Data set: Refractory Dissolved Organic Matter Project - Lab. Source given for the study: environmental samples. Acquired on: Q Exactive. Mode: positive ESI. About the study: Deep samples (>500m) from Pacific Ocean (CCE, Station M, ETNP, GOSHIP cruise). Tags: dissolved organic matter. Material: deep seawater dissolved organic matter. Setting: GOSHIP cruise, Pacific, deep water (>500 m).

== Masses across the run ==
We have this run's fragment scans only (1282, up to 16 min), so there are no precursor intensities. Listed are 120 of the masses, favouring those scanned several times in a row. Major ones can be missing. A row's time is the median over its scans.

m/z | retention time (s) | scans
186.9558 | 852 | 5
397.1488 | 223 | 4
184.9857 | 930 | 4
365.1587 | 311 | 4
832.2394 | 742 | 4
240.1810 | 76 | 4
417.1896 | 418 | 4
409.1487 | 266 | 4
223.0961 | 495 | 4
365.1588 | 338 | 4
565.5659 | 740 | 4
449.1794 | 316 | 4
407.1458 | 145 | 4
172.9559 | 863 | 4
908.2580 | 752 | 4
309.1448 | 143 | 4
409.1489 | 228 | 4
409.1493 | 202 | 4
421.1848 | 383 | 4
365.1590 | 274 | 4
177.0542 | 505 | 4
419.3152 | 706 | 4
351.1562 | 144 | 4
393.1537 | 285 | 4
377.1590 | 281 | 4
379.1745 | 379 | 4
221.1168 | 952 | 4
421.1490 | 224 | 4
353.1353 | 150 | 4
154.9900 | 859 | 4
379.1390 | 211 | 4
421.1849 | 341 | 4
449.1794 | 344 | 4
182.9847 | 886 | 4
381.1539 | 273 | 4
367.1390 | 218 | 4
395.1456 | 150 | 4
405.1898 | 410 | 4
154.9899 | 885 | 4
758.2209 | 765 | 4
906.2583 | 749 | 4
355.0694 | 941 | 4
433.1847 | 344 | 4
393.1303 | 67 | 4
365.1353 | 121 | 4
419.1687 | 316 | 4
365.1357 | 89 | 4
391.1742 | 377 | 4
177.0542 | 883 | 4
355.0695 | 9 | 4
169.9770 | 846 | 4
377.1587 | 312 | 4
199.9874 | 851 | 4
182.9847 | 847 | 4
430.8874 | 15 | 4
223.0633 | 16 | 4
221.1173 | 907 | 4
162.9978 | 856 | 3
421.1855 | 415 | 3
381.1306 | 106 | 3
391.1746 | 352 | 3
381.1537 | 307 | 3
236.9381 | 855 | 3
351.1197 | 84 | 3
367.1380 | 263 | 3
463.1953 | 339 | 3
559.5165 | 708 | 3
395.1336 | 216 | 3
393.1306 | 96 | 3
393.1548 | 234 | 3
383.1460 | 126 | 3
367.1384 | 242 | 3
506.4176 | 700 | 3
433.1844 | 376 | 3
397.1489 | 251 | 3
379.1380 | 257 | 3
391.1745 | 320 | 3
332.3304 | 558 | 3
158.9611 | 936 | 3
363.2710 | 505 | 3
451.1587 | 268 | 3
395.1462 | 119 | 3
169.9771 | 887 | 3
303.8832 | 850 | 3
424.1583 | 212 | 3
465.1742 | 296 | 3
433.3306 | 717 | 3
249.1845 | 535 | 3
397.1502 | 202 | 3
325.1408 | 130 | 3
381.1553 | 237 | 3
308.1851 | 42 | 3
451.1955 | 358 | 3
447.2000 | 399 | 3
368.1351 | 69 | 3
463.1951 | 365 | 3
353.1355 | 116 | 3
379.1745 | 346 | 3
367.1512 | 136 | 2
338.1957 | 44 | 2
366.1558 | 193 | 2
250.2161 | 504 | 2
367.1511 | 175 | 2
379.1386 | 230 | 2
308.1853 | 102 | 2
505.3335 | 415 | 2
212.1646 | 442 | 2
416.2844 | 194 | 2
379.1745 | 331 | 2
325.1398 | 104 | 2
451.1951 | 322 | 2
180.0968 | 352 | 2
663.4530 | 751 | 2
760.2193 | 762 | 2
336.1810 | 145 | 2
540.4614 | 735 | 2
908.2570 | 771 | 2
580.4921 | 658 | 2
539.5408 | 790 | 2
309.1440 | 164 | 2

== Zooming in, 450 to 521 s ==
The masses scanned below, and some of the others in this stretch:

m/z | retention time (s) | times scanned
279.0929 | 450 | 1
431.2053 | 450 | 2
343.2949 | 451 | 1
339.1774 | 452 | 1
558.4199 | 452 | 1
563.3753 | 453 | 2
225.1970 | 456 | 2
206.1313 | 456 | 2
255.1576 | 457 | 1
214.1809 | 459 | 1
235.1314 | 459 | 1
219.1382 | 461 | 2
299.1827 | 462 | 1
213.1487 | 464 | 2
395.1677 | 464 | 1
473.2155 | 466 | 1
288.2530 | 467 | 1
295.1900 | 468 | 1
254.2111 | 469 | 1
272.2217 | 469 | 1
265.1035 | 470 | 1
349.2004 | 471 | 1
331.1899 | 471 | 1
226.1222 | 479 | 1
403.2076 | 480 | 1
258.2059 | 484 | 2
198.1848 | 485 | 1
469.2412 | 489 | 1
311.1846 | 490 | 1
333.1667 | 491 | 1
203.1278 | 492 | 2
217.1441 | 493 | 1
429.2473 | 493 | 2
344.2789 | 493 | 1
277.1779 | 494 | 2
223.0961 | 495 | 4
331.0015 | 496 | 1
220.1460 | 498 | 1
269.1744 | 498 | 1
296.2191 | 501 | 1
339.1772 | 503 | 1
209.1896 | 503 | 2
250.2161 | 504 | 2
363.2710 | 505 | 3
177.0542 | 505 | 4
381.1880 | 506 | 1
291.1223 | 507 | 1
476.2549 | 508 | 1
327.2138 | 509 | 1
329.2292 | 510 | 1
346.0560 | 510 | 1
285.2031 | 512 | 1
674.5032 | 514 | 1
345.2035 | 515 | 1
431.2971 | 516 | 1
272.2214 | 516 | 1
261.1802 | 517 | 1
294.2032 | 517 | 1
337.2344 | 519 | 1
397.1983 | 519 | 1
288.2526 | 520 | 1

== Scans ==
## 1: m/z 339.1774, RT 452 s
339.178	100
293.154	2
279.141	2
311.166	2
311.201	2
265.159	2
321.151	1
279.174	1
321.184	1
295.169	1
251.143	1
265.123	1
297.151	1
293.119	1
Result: Unknown.

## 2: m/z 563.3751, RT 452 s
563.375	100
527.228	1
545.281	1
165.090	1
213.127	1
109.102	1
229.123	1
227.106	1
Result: Ion formula C27H56NaO10+; adduct and structure open. This ion alone may not settle the call. (p = 0.93).
Peak assignments: 563.375 = precursor; 227.106 = C15H15O2+; 213.127 = C15H17O+; 165.090 = C10H13O2+; 109.102 = C8H13+

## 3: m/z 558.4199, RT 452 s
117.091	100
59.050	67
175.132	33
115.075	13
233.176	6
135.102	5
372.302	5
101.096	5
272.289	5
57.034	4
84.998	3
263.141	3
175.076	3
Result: Best structure, with high confidence: PPG (9), CC(O)COC(C)COC(C)COC(C)COC(C)COC(C)COC(C)COC(C)COC(C)CO (C27H56O10, [M+NH4]+). (p = 0.93).
Peak assignments: 175.132 = C9H19O3+; 135.102 = C6H15O3+; 117.091 = C6H13O2+; 115.075 = C6H11O2+; 101.096 = C6H13O+; 59.050 = C3H7O+
Structure candidates for C27H56O10 [M+NH4]+, most likely first: PPG (9), CC(O)COC(C)COC(C)COC(C)COC(C)COC(C)COC(C)COC(C)COC(C)CO: 0.93; none of these: 0.07

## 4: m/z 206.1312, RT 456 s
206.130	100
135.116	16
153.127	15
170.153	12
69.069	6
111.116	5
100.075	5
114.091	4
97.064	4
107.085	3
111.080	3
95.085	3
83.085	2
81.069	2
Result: Neutral losses: HCl to 170.153. By mass alone: 170.153 C10H20NO+, 153.127 C10H17O+, 135.116 C10H15+, 114.091 C6H12NO+, 111.116 C8H15+, 100.075 C5H10NO+, 83.085 C6H11+, 69.069 C5H9+.

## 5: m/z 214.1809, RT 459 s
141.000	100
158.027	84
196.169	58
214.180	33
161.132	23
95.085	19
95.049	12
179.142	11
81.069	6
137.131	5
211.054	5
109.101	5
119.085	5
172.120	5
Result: Neutral losses: H2O to 196.169. By mass alone: 109.101 C8H13+, 95.085 C7H11+, 81.069 C6H9+.

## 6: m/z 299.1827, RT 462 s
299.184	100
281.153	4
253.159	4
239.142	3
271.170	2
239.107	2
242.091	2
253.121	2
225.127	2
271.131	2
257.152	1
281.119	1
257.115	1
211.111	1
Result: Probably not a sample metabolite as such: calcium adduct ion, CaC14H31N2S+. (p = 0.62)

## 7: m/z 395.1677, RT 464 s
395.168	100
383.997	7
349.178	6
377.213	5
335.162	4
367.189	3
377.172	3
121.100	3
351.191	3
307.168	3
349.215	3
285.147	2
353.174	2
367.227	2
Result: By mass alone: 121.100 C9H13+.

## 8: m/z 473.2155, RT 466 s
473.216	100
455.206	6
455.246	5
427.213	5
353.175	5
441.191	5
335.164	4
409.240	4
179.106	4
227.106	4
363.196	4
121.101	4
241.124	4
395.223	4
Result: Best ion formula, uncertain: C26H33O8+. (p = 0.85).
Peak assignments: 473.216 = precursor; 455.206 = C26H31O7+ (H2O lost); 335.164 = C22H23O3+; 227.106 = C15H15O2+; 179.106 = C11H15O2+; 121.101 = C9H13+

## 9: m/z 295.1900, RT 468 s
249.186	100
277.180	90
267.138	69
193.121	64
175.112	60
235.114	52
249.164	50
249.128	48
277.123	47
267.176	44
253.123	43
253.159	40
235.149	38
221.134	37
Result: Ion formula C17H27O4+; adduct and structure open.

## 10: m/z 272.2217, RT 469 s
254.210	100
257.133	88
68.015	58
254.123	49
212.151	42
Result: Ion formula C15H30NO3+; adduct and structure open.

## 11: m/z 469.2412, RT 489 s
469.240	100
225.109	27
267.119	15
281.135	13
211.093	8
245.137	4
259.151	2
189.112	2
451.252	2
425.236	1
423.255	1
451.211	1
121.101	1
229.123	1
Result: Best ion formula, uncertain: C22H38NaO9+.
Peak assignments: 469.240 = precursor; 281.135 = C13H22NaO5+; 267.119 = C12H20NaO5+; 259.151 = C11H24NaO5+; 245.137 = C12H21O5+; 225.109 = C10H18NaO4+; 211.093 = C9H16NaO4+; 189.112 = C9H17O4+; 121.101 = C9H13+

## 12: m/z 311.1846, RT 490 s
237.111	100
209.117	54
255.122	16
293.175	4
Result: Ion C17H27O5+, likely [M+H]+ of C17H26O5; structure open. (p = 0.83).
Peak assignments: 255.122 = C13H19O5+ (C4H8 lost); 237.111 = C13H17O4+ (C4H10O lost); 209.117 = C12H17O3+

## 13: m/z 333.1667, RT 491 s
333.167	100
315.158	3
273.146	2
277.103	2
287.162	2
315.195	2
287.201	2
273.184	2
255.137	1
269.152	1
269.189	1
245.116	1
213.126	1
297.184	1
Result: Elutes with scan 12, and together they fit one molecule, C17H26O5, as [M+H]+ there and [M+Na]+ here. So this ion is probably C17H26NaO5+.
Peak assignments: 333.167 = precursor; 277.103 = C13H18NaO5+ (C4H8 lost); 273.146 = C17H21O3+; 255.137 = C17H19O2+; 245.116 = C15H17O3+; 213.126 = C15H17O+

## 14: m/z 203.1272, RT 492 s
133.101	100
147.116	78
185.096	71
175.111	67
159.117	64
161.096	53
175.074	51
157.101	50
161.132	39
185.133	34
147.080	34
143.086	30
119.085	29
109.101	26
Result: Best ion formula, uncertain: C10H19O4+. Possibly formed in the source.

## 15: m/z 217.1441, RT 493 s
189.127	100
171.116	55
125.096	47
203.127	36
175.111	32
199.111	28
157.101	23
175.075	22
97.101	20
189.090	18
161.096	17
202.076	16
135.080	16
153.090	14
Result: Ion C11H21O4+, likely [M+H]+ of C11H20O4; structure open.

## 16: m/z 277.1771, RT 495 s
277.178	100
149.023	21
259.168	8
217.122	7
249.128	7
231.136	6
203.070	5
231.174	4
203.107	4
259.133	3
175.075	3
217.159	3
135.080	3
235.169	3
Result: Not annotated.

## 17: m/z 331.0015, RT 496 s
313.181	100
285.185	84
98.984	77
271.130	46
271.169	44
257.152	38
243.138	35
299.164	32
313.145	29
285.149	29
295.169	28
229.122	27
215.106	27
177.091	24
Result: Not annotated.

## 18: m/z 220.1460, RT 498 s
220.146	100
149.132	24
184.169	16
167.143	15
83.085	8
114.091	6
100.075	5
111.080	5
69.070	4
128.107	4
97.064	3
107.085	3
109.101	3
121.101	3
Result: Best ion formula, uncertain: C11H23ClNO+. (p = 0.78).
Peak assignments: 220.146 = precursor; 184.169 = C11H22NO+ (HCl lost); 128.107 = C7H14NO+ (C4H9Cl lost); 114.091 = C6H12NO+; 111.080 = C7H11O+; 109.101 = C8H13+; 107.085 = C8H11+; 100.075 = C5H10NO+; 97.064 = C6H9O+; 83.085 = C6H11+; 69.070 = C5H9+

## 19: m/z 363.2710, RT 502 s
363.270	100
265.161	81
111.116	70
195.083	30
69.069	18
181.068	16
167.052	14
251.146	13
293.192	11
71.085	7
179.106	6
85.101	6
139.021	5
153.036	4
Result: Best ion formula, uncertain: C23H39OS+. (p = 0.75).
Peak assignments: 363.270 = precursor; 293.192 = C18H29OS+ (C5H10 lost); 265.161 = C16H25OS+ (C7H14 lost); 251.146 = C15H23OS+; 195.083 = C11H15OS+; 181.068 = C10H13OS+; 167.052 = C9H11OS+; 153.036 = C8H9OS+; 139.021 = C7H7OS+; 111.116 = C8H15+; 85.101 = C6H13+; 71.085 = C5H11+; 69.069 = C5H9+

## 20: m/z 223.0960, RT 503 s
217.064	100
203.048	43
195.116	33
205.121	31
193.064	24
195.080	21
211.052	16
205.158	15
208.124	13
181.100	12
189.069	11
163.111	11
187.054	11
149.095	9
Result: Best ion formula, uncertain: C12H15O4+. The call may need more than this one scan.

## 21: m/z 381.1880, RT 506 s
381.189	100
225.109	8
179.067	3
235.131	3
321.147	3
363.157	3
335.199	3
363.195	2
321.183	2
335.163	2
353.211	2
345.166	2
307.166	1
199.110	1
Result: Best ion formula, uncertain: C18H30NaO7+.

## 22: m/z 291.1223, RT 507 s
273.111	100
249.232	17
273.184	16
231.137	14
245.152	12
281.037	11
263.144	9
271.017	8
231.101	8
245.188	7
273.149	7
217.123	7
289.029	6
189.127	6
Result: Tentative formulas, best first: C16H19O5+, score 0.88. Top candidate: [M+H]+ of C16H18O5. Under C16H19O5+: peaks explained: 273.111 C16H17O4+, 231.101 C14H15O3+, 189.127 C13H17O+. Neutral losses: H2O to 273.111.

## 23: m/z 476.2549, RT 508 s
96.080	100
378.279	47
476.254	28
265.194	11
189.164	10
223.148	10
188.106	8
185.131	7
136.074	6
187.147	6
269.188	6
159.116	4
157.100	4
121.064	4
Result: Tentative formulas, best first: C26H39NO5P+, score 0.29. Neutral losses: H3PO4 to 378.279. By mass alone: 96.080 C6H10N+.

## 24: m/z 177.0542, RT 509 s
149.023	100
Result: Tentatively Monoethyl phthalate, CCOC(=O)c1ccccc1C(=O)O (C10H10O4, [M+H-H2O]+). (p = 0.57).
Peak assignments: 149.023 = C8H5O3+ (C2H4 lost)
Structure candidates for C10H10O4 [M+H-H2O]+, most likely first: Monoethyl phthalate, CCOC(=O)c1ccccc1C(=O)O: 0.57; none of these: 0.43

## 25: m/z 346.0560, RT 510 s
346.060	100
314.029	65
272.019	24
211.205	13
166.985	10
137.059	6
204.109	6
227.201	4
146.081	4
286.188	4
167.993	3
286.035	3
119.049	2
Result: Tentative formulas, best first: C17H16NO3S2+, score 0.84. Top candidate: [M+H]+ of C17H15NO3S2. Under C17H16NO3S2+: assigned product ions: 314.029 C16H12NO2S2+, 286.035 C15H12NOS2+, 272.019 C14H10NOS2+, 167.993 C7H6NS2+, 137.059 C8H9O2+. Neutral losses: CH4O to 314.029.

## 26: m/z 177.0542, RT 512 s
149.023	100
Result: Tentatively Monoethyl phthalate, CCOC(=O)c1ccccc1C(=O)O (C10H10O4, [M+H-H2O]+). (p = 0.57).
Peak assignments: 149.023 = C8H5O3+ (C2H4 lost)
Structure candidates for C10H10O4 [M+H-H2O]+, most likely first: Monoethyl phthalate, CCOC(=O)c1ccccc1C(=O)O: 0.57; none of these: 0.43

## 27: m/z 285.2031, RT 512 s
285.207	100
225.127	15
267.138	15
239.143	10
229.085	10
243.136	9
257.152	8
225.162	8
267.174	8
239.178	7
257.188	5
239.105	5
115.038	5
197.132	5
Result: Ion formula C14H30NaO4+; adduct and structure open. This ion alone may not settle the call.

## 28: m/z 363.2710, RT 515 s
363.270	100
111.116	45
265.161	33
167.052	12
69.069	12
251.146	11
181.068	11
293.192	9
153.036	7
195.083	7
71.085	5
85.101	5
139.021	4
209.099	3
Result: Best ion formula, uncertain: C23H39OS+. (p = 0.75).
Peak assignments: 363.270 = precursor; 293.192 = C18H29OS+ (C5H10 lost); 265.161 = C16H25OS+ (C7H14 lost); 251.146 = C15H23OS+; 209.099 = C12H17OS+; 195.083 = C11H15OS+; 181.068 = C10H13OS+; 167.052 = C9H11OS+; 153.036 = C8H9OS+; 139.021 = C7H7OS+; 111.116 = C8H15+; 85.101 = C6H13+; 71.085 = C5H11+; 69.069 = C5H9+

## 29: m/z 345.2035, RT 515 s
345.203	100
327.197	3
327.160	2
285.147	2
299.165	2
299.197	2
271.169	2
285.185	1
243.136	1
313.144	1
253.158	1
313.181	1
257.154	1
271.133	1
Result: Neutral losses: CH2O2 to 299.197.

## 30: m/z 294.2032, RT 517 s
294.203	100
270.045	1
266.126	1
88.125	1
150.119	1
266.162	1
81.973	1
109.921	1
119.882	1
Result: Ion formula C15H29NNaO3+; adduct and structure open. This ion alone may not settle the call.

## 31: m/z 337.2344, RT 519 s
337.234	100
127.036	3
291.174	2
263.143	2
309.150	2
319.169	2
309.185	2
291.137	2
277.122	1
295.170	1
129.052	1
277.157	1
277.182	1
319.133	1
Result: Best ion formula, uncertain: C18H34NaO4+. The call may need more than this one scan.

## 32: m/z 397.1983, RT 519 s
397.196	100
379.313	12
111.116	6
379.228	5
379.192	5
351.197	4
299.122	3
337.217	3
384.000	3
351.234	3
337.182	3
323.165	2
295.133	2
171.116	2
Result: Best ion formula, uncertain: C22H30NaO5+.

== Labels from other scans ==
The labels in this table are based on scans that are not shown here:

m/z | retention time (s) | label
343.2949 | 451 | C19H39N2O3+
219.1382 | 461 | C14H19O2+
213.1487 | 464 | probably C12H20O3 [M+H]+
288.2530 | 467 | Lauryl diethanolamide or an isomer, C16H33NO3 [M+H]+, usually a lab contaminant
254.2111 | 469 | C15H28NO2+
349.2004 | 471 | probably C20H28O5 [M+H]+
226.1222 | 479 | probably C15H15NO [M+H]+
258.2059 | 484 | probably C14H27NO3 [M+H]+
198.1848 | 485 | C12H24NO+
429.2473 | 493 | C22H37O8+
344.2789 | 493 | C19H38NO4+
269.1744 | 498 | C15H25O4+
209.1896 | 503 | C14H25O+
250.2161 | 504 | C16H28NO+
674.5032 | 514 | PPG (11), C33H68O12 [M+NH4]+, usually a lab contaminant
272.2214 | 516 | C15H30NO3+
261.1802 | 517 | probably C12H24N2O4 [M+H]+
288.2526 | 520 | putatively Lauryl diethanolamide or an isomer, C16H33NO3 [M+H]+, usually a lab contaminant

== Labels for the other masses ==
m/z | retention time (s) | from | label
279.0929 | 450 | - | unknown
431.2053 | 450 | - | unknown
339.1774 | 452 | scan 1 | unknown
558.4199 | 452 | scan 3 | PPG (9), C27H56O10 [M+NH4]+, usually a lab contaminant
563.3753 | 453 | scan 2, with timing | probably [M+Na]+ of the molecule that gives 558.4199 (PPG (9)), usually a lab contaminant
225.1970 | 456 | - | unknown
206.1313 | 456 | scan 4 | unknown
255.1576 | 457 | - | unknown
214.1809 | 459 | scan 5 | unknown
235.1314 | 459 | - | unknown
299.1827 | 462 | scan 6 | probably a calcium adduct ion
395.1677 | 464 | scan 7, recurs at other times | unknown (perhaps background, or a peak's tail)
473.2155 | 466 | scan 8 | tentatively C26H33O8+
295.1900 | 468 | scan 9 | probably C17H27O4+
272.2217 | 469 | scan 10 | probably C15H30NO3+
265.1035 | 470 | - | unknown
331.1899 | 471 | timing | probably [M+H-H2O]+ of the molecule that gives 349.2004 (C20H28O5)
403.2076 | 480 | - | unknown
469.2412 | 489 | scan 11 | tentatively C22H38NaO9+
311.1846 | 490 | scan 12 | probably C17H26O5 [M+H]+
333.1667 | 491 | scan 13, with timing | probably [M+Na]+ of the molecule that gives 311.1846 (C17H26O5)
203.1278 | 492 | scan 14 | tentatively C10H19O4+
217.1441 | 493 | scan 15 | probably C11H20O4 [M+H]+
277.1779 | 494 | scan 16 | unknown
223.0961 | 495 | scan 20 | tentatively C12H15O4+
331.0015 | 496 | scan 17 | unknown
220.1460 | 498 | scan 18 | tentatively C11H23ClNO+
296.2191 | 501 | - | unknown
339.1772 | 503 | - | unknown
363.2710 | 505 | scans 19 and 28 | tentatively C23H39OS+
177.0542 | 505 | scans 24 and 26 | tentatively Monoethyl phthalate, C10H10O4 [M+H-H2O]+, usually a lab contaminant
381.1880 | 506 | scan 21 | tentatively C18H30NaO7+
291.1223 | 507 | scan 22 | unknown
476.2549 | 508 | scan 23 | unknown
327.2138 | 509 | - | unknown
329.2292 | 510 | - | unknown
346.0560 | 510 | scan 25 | unknown
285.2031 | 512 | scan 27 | probably C14H30NaO4+
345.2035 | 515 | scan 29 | unknown
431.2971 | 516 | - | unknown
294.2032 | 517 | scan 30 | probably C15H29NNaO3+
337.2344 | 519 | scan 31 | tentatively C18H34NaO4+
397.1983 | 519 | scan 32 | tentatively C22H30NaO5+

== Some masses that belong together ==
- At 452 s, 2 masses probably come from one molecule, PPG (9) (C27H56O10), usually a lab contaminant: 558.4199 [M+NH4]+ and 563.3753 [M+Na]+.
- At 471 s, 2 masses probably come from one molecule, C20H28O5: 349.2004 [M+H]+ and 331.1899 [M+H-H2O]+.
- At 490 s, 2 masses probably come from one molecule, C17H26O5: 311.1846 [M+H]+ and 333.1667 [M+Na]+.